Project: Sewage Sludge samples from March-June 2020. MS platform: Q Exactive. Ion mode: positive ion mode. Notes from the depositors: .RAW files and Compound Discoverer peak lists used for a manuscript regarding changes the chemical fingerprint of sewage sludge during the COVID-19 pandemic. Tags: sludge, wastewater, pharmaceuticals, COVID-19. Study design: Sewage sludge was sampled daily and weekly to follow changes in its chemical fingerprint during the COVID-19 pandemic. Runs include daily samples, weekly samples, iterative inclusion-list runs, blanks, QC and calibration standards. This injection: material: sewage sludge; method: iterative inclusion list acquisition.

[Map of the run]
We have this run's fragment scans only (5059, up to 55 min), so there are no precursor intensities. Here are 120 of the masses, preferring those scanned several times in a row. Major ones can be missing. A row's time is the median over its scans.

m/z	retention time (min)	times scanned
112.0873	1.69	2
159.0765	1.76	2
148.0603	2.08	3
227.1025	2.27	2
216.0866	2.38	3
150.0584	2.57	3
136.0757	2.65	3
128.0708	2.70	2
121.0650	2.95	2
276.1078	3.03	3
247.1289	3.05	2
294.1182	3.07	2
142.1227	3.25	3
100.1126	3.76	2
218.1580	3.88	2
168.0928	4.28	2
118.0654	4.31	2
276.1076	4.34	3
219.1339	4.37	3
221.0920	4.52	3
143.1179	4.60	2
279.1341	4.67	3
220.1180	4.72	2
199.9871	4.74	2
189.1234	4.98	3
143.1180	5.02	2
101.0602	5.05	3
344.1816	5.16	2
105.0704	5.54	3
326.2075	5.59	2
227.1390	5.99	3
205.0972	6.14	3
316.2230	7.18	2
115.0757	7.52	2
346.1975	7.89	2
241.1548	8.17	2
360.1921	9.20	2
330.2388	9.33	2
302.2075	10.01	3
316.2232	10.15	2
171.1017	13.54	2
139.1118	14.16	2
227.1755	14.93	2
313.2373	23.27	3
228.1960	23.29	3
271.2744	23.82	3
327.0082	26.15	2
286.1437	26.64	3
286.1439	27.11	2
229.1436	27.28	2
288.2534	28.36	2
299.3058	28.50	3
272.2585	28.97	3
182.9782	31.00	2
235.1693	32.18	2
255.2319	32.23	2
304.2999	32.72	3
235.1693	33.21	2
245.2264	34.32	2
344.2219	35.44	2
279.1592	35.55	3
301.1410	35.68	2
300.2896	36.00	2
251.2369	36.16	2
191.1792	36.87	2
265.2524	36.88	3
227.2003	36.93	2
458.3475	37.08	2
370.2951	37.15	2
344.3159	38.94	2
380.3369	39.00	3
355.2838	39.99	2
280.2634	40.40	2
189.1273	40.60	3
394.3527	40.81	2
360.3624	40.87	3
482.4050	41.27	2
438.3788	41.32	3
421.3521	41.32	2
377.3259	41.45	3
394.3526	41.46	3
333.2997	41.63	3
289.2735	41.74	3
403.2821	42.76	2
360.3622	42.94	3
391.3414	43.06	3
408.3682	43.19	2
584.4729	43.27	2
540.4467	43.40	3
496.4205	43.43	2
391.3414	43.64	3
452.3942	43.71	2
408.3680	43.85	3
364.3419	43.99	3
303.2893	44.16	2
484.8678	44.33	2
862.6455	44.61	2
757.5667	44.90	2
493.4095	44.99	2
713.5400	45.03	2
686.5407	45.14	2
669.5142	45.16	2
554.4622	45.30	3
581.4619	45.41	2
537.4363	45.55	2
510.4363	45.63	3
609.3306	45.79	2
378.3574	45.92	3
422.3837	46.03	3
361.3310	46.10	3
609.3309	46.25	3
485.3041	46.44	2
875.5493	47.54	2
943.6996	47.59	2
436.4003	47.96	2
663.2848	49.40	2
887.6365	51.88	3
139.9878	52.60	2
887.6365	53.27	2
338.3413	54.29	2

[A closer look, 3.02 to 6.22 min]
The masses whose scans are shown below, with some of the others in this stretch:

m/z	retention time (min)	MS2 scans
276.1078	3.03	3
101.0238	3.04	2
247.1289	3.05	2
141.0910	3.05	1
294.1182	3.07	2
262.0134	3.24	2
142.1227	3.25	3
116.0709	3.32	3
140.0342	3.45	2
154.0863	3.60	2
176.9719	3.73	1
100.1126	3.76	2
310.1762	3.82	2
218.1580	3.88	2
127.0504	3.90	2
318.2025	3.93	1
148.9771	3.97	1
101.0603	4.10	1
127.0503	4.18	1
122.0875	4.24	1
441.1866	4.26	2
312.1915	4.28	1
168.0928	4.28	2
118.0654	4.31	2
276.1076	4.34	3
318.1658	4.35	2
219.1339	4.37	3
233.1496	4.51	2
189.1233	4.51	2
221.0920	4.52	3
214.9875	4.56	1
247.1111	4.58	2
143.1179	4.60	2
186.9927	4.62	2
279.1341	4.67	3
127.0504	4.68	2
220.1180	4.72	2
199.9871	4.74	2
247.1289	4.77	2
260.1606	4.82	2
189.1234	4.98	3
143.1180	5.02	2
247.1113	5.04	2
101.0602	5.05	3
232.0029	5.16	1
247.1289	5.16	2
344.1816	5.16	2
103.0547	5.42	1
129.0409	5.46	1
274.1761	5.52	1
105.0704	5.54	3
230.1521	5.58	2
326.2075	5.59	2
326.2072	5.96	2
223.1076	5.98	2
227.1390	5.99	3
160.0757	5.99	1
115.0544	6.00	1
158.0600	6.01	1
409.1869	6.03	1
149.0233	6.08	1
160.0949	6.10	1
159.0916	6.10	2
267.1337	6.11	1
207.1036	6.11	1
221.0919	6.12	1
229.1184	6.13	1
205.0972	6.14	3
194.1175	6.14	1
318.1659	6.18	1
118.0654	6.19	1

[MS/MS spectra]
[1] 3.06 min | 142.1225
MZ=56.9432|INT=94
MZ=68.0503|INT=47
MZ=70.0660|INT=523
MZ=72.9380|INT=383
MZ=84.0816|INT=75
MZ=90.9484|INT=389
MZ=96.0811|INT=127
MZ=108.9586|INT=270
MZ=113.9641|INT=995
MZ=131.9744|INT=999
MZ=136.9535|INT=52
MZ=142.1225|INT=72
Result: Peaks explained: 96.0811 C6H10N+, 70.0660 C4H8N+. Composition C8H16NO+; not identified further. Some main peaks are unassigned, so the spectrum may be mixed.

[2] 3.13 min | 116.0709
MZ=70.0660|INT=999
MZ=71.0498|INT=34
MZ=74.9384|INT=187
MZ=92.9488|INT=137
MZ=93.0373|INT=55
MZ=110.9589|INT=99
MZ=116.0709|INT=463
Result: Proline, O=C(O)C1CCCN1; C5H9NO2, [M+H]+. No standard was run.
Structure candidates for C5H9NO2 [M+H]+, most likely first:
  Proline, O=C(O)C1CCCN1 97%
  none of these 3%

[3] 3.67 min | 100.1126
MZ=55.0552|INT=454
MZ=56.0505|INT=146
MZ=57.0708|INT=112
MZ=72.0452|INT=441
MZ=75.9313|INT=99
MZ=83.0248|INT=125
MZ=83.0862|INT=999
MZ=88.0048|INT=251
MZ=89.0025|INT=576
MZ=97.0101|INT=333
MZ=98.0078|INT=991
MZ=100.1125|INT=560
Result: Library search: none. No confident formula. Mass differences fit NH3 to 83.0862, C2H7N to 55.0552. By mass alone: 83.0862 C6H11+.

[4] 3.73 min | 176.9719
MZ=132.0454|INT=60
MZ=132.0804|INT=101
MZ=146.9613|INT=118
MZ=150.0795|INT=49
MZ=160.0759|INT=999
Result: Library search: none. No confident formula. Mass differences fit CH2O to 146.9613.

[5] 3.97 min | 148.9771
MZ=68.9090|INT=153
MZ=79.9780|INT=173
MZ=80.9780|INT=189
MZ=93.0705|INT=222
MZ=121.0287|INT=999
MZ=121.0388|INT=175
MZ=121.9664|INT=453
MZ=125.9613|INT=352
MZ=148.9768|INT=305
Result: Reads as inorganic or metal-containing ion. A better scan would help confirm this.

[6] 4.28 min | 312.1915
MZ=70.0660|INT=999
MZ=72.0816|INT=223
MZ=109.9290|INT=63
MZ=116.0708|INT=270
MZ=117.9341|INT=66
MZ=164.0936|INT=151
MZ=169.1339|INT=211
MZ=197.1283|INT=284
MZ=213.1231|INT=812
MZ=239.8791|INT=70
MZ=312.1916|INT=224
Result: [M+H]+ of C15H25N3O4; a weak lead is Val-pro-pro, CC(C)C(N)C(=O)N1CCCC1C(=O)N1CCCC1C(=O)O or something close to it. This spectrum alone may not be enough to confirm it.

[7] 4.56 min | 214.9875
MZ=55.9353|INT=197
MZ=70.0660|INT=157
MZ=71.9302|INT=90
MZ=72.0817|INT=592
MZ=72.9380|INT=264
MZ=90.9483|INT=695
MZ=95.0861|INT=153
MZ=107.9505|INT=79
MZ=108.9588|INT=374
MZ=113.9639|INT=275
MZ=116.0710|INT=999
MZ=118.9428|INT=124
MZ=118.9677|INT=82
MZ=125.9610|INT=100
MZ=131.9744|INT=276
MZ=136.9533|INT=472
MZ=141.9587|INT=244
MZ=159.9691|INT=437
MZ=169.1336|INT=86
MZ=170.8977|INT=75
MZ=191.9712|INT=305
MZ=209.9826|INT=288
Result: Reads as inorganic or metal-containing ion.

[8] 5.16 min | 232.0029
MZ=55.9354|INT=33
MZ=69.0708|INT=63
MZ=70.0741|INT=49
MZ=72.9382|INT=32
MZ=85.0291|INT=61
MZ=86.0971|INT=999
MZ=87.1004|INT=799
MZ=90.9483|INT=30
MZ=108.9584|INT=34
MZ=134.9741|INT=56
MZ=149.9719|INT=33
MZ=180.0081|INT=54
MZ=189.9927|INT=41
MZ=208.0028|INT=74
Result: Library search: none. No confident formula. By mass alone: 85.0291 C4H5O2+.

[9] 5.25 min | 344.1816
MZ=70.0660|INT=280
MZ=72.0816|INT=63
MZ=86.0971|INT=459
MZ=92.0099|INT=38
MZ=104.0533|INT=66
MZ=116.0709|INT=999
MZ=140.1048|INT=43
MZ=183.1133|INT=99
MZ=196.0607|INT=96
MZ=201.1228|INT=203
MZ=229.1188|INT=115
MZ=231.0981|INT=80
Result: Peaks explained: 229.1188 C10H17N2O4+, 196.0607 C9H10NO4+, 183.1133 C9H15N2O2+, 116.0709 C5H10NO2+, 86.0971 C5H12N+, 70.0660 C4H8N+. Likely formula C15H25N3O6 ([M+H]+, ion C15H26N3O6+).
Structure candidates for C15H25N3O6 [M+H]+, most likely first:
  Ile-Asp-Pro, CCC(C)C(N)C(=O)NC(CC(=O)O)C(=O)N1CCCC1C(=O)O 18%
  Leu-Asp-Pro, CC(C)CC(N)C(=O)NC(CC(=O)O)C(=O)N1CCCC1C(=O)O 17%
  none of these 65%

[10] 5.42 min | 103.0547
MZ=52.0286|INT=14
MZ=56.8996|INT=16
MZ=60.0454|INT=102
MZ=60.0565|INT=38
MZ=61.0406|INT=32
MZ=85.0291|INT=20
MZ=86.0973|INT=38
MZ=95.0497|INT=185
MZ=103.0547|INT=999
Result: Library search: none. No confident formula.

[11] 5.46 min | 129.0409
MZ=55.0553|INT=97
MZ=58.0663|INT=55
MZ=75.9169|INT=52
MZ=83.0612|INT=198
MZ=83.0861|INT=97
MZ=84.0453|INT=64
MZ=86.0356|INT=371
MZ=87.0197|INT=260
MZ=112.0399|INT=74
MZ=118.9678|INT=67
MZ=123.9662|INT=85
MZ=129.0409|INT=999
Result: [M+H]+ of C3H4N4O2; a weak lead is Terbuthylazine-TP MT24 (LM1), Nc1nc(O)nc(O)n1 or something close to it.

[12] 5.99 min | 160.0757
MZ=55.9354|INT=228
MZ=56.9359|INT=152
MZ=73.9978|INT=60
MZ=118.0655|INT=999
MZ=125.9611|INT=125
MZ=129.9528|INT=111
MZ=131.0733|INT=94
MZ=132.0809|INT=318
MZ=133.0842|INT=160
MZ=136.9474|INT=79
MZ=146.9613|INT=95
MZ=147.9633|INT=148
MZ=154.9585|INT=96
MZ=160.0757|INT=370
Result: Ion formula probably C10H10NO+. This spectrum alone may not be enough to confirm it.
Structure candidates for C10H9NO [M+H]+, most likely first:
  Indole-3-acetaldehyde, O=CCc1c[nH]c2ccccc12 21%
  none of these 79%

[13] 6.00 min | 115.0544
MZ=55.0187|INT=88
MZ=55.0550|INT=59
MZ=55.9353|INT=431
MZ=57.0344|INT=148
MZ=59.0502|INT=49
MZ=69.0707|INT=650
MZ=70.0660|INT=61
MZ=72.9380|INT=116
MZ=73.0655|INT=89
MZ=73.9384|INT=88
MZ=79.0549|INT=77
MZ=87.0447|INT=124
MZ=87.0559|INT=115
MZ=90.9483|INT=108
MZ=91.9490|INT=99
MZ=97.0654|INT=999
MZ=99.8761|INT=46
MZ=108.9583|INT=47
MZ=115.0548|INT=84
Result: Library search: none. No confident formula. By mass alone: 79.0549 C6H7+.

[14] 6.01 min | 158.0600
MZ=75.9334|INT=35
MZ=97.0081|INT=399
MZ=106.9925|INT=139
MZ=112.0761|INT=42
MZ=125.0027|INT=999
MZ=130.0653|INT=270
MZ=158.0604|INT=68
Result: Composition C10H8NO+; not identified further. Some main peaks are unassigned, so the spectrum may be mixed.

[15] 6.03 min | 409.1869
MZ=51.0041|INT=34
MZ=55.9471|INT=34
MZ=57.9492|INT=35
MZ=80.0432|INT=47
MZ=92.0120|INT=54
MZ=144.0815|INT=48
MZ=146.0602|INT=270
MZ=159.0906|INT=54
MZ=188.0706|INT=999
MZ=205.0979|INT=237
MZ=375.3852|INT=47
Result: Fragments: 188.0706 C11H10NO2+, 146.0602 C9H8NO+. Composition C22H25N4O4+; not identified further.

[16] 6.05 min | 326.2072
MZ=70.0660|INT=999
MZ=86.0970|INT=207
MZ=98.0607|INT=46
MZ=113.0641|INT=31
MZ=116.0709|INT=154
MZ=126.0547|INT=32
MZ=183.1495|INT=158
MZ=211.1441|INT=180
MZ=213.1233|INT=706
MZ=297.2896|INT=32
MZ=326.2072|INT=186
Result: Fragment formulas: 213.1233 C10H17N2O3+, 211.1441 C11H19N2O2+, 86.0970 C5H12N+, 70.0660 C4H8N+. [M+H]+ of C16H27N3O4; a weak lead is Ile-Pro-Pro, CCC(C)C(N)C(=O)N1CCCC1C(=O)N1CCCC1C(=O)O or something close to it.

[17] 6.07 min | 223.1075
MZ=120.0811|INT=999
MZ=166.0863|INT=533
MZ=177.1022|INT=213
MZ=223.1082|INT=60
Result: The precursor loses CH2O2 (formic acid (or H2O + CO)) to 177.1022. Diagnostic: 120.0811 phenylalanine immonium. Putatively Glycyl-L-phenylalanine (C11H14N2O3, [M+H]+): NCC(=O)NC(Cc1ccccc1)C(=O)O

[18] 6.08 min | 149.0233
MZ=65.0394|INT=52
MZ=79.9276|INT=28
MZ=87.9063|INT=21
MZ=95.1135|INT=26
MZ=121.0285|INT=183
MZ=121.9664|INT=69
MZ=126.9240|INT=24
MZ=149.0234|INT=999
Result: Composition C8H5O3+; not identified further.

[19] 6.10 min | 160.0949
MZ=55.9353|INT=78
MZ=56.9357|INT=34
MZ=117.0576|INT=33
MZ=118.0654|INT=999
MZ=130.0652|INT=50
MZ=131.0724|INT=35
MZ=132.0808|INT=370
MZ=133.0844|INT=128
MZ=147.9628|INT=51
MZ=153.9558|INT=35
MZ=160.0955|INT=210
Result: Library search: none. No confident formula.

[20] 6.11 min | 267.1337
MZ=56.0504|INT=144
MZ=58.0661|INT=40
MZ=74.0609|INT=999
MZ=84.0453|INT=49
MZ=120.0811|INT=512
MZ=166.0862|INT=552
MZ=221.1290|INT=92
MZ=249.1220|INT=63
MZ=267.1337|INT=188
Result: Putatively H-Thr-Phe-OH (C13H18N2O4, [M+H]+): CC(O)C(N)C(=O)NC(Cc1ccccc1)C(=O)O

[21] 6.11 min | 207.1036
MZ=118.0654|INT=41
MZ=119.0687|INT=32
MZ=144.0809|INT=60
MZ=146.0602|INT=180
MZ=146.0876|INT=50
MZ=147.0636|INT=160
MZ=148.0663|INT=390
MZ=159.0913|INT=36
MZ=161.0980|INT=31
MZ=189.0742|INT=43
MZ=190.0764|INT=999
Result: Ion formula probably C11H13N2O2+. What was isolated is the M+2 isotope of that ion.

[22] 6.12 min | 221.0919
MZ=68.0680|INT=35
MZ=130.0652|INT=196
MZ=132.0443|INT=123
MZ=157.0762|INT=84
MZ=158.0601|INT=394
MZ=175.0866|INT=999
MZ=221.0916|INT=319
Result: Likely formula C11H12N2O3 ([M+H]+, ion C11H13N2O3+).
Structure candidates for C11H12N2O3 [M+H]+, most likely first:
  Oxindolylalanine, NC(CC1C(=O)Nc2ccccc21)C(=O)O 38%
  O=C(O)C1CC2c3ccccc3NOC2N1 4%
  2-(3-amino-2-oxo-3,4-dihydro-1H-quinolin-4-yl)acetic acid, NC1C(=O)Nc2ccccc2C1CC(=O)O 4%
  O=C(O)C1CC2(O)c3ccccc3NC2N1 3%
  none of these 51%

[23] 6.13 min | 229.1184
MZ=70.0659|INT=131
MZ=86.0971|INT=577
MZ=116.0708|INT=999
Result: Likely formula C10H16N2O4 ([M+H]+, ion C10H17N2O4+). Class: Carboxylic acids and derivatives.
Structure candidates for C10H16N2O4 [M+H]+, most likely first:
  Pyroglutamylvaline, CC(C)C(NC(=O)C1CCC(=O)N1)C(=O)O 24%
  Hydroxyprolyl-Proline, O=C(O)C1CCCN1C(=O)C1CC(O)CN1 3%
  CC(C)C(N)C(=O)N1C(=O)CCC1C(=O)O 3%
  none of these 70%

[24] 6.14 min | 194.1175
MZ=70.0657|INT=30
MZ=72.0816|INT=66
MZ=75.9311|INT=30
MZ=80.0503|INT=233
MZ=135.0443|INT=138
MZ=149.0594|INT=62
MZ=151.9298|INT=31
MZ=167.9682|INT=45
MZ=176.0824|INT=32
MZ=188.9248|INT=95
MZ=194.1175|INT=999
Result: Assigned product ions: 135.0443 C8H7O2+, 80.0503 C5H6N+, 72.0816 C4H10N+. Composition C11H16NO2+; not identified further. Possibly formed in the source.

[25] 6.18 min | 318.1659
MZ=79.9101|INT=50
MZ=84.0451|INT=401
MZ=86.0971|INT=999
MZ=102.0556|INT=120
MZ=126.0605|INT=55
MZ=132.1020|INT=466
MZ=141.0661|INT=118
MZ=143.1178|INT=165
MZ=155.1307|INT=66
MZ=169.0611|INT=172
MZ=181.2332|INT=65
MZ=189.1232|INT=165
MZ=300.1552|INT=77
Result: Fragments: 169.0611 C7H9N2O3+, 132.1020 C6H14NO2+, 86.0971 C5H12N+, 84.0451 C4H6NO+. Likely formula C13H23N3O6 ([M+H]+, ion C13H24N3O6+). Class: Carboxylic acids and derivatives.
Structure candidates for C13H23N3O6 [M+H]+, most likely first:
  Glu-Gly-Leu, CC(C)CC(NC(=O)CNC(=O)C(N)CCC(=O)O)C(=O)O 16%
  Glu-Gly-Ile, CCC(C)C(NC(=O)CNC(=O)C(N)CCC(=O)O)C(=O)O 8%
  none of these 76%

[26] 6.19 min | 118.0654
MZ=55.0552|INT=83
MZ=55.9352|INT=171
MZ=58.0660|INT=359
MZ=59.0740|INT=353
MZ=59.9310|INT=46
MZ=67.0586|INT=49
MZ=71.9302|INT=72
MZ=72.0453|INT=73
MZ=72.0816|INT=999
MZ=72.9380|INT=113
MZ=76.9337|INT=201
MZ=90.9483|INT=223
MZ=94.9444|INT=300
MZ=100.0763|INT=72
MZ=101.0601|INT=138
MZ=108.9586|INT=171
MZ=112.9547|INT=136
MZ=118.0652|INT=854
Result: Composition C8H8N+; not identified further. A better scan would help confirm this.

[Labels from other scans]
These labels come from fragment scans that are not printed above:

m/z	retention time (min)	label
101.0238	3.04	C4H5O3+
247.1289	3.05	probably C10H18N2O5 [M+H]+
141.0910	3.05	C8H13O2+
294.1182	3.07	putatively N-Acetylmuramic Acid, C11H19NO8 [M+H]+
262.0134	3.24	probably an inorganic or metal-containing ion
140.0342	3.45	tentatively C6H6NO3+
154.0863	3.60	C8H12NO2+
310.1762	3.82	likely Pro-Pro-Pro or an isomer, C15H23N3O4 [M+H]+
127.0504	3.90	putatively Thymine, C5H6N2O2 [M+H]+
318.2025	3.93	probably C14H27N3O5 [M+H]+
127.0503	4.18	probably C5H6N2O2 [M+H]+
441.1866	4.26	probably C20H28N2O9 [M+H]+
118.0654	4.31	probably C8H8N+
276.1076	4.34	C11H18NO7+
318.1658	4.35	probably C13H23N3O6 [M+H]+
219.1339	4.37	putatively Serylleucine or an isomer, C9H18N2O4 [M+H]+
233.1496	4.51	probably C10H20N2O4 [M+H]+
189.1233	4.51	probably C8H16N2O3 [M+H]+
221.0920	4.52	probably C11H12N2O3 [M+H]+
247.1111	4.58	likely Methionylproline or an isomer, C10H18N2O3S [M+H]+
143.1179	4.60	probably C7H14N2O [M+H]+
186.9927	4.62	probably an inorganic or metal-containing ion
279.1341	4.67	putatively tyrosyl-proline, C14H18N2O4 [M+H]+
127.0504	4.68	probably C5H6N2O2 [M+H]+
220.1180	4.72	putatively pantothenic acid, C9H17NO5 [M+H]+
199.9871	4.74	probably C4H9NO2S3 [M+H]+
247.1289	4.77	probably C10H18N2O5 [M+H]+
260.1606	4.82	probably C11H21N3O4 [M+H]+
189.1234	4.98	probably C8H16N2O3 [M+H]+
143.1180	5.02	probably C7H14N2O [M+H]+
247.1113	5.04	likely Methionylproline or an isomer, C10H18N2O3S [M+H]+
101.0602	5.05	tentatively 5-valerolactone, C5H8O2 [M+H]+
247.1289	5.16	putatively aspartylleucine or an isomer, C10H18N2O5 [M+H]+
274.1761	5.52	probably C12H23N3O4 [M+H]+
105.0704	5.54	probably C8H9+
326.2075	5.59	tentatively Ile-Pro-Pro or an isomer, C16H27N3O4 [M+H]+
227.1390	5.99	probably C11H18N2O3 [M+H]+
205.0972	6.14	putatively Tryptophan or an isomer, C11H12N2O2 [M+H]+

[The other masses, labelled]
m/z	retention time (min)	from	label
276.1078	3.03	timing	probably [M+H-H2O]+ of the molecule that gives 294.1182 (putatively N-Acetylmuramic Acid)
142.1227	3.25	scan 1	probably C8H16NO+ (the spectrum may be mixed)
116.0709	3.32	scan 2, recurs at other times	Proline, C5H9NO2 [M+H]+ (perhaps background, or a peak's tail)
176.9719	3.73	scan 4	no label
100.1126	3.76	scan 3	no label
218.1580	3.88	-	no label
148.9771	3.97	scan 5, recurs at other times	probably an inorganic or metal-containing ion (perhaps background, or a peak's tail)
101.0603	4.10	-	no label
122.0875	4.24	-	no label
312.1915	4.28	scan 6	tentatively Val-pro-pro or an isomer, C15H25N3O4 [M+H]+
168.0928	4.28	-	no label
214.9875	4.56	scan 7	probably an inorganic or metal-containing ion
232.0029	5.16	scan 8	no label
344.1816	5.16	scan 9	probably C15H25N3O6 [M+H]+
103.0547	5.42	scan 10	no label
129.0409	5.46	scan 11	tentatively Terbuthylazine-TP MT24 (LM1) or an isomer, C3H4N4O2 [M+H]+
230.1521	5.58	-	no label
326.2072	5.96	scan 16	tentatively Ile-Pro-Pro or an isomer, C16H27N3O4 [M+H]+
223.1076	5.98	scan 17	putatively Glycyl-L-phenylalanine, C11H14N2O3 [M+H]+
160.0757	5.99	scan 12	tentatively C10H10NO+
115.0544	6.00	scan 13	no label
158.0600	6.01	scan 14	probably C10H8NO+ (the spectrum may be mixed)
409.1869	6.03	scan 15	C22H25N4O4+
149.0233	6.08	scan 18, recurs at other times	C8H5O3+ (perhaps background, or a peak's tail)
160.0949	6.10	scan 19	no label
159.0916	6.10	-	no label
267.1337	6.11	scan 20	putatively H-Thr-Phe-OH, C13H18N2O4 [M+H]+
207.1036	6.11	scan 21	perhaps an isotope peak of C11H13N2O2+
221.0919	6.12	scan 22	probably C11H12N2O3 [M+H]+
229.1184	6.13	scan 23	probably C10H16N2O4 [M+H]+
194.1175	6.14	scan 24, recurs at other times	C11H16NO2+ (perhaps background, or a peak's tail)
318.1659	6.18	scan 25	probably C13H23N3O6 [M+H]+
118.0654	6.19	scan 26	probably C8H8N+

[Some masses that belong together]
- At 3.07 min, 2 masses probably come from one molecule, putatively N-Acetylmuramic Acid (C11H19NO8): 294.1182 [M+H]+ and 276.1078 [M+H-H2O]+.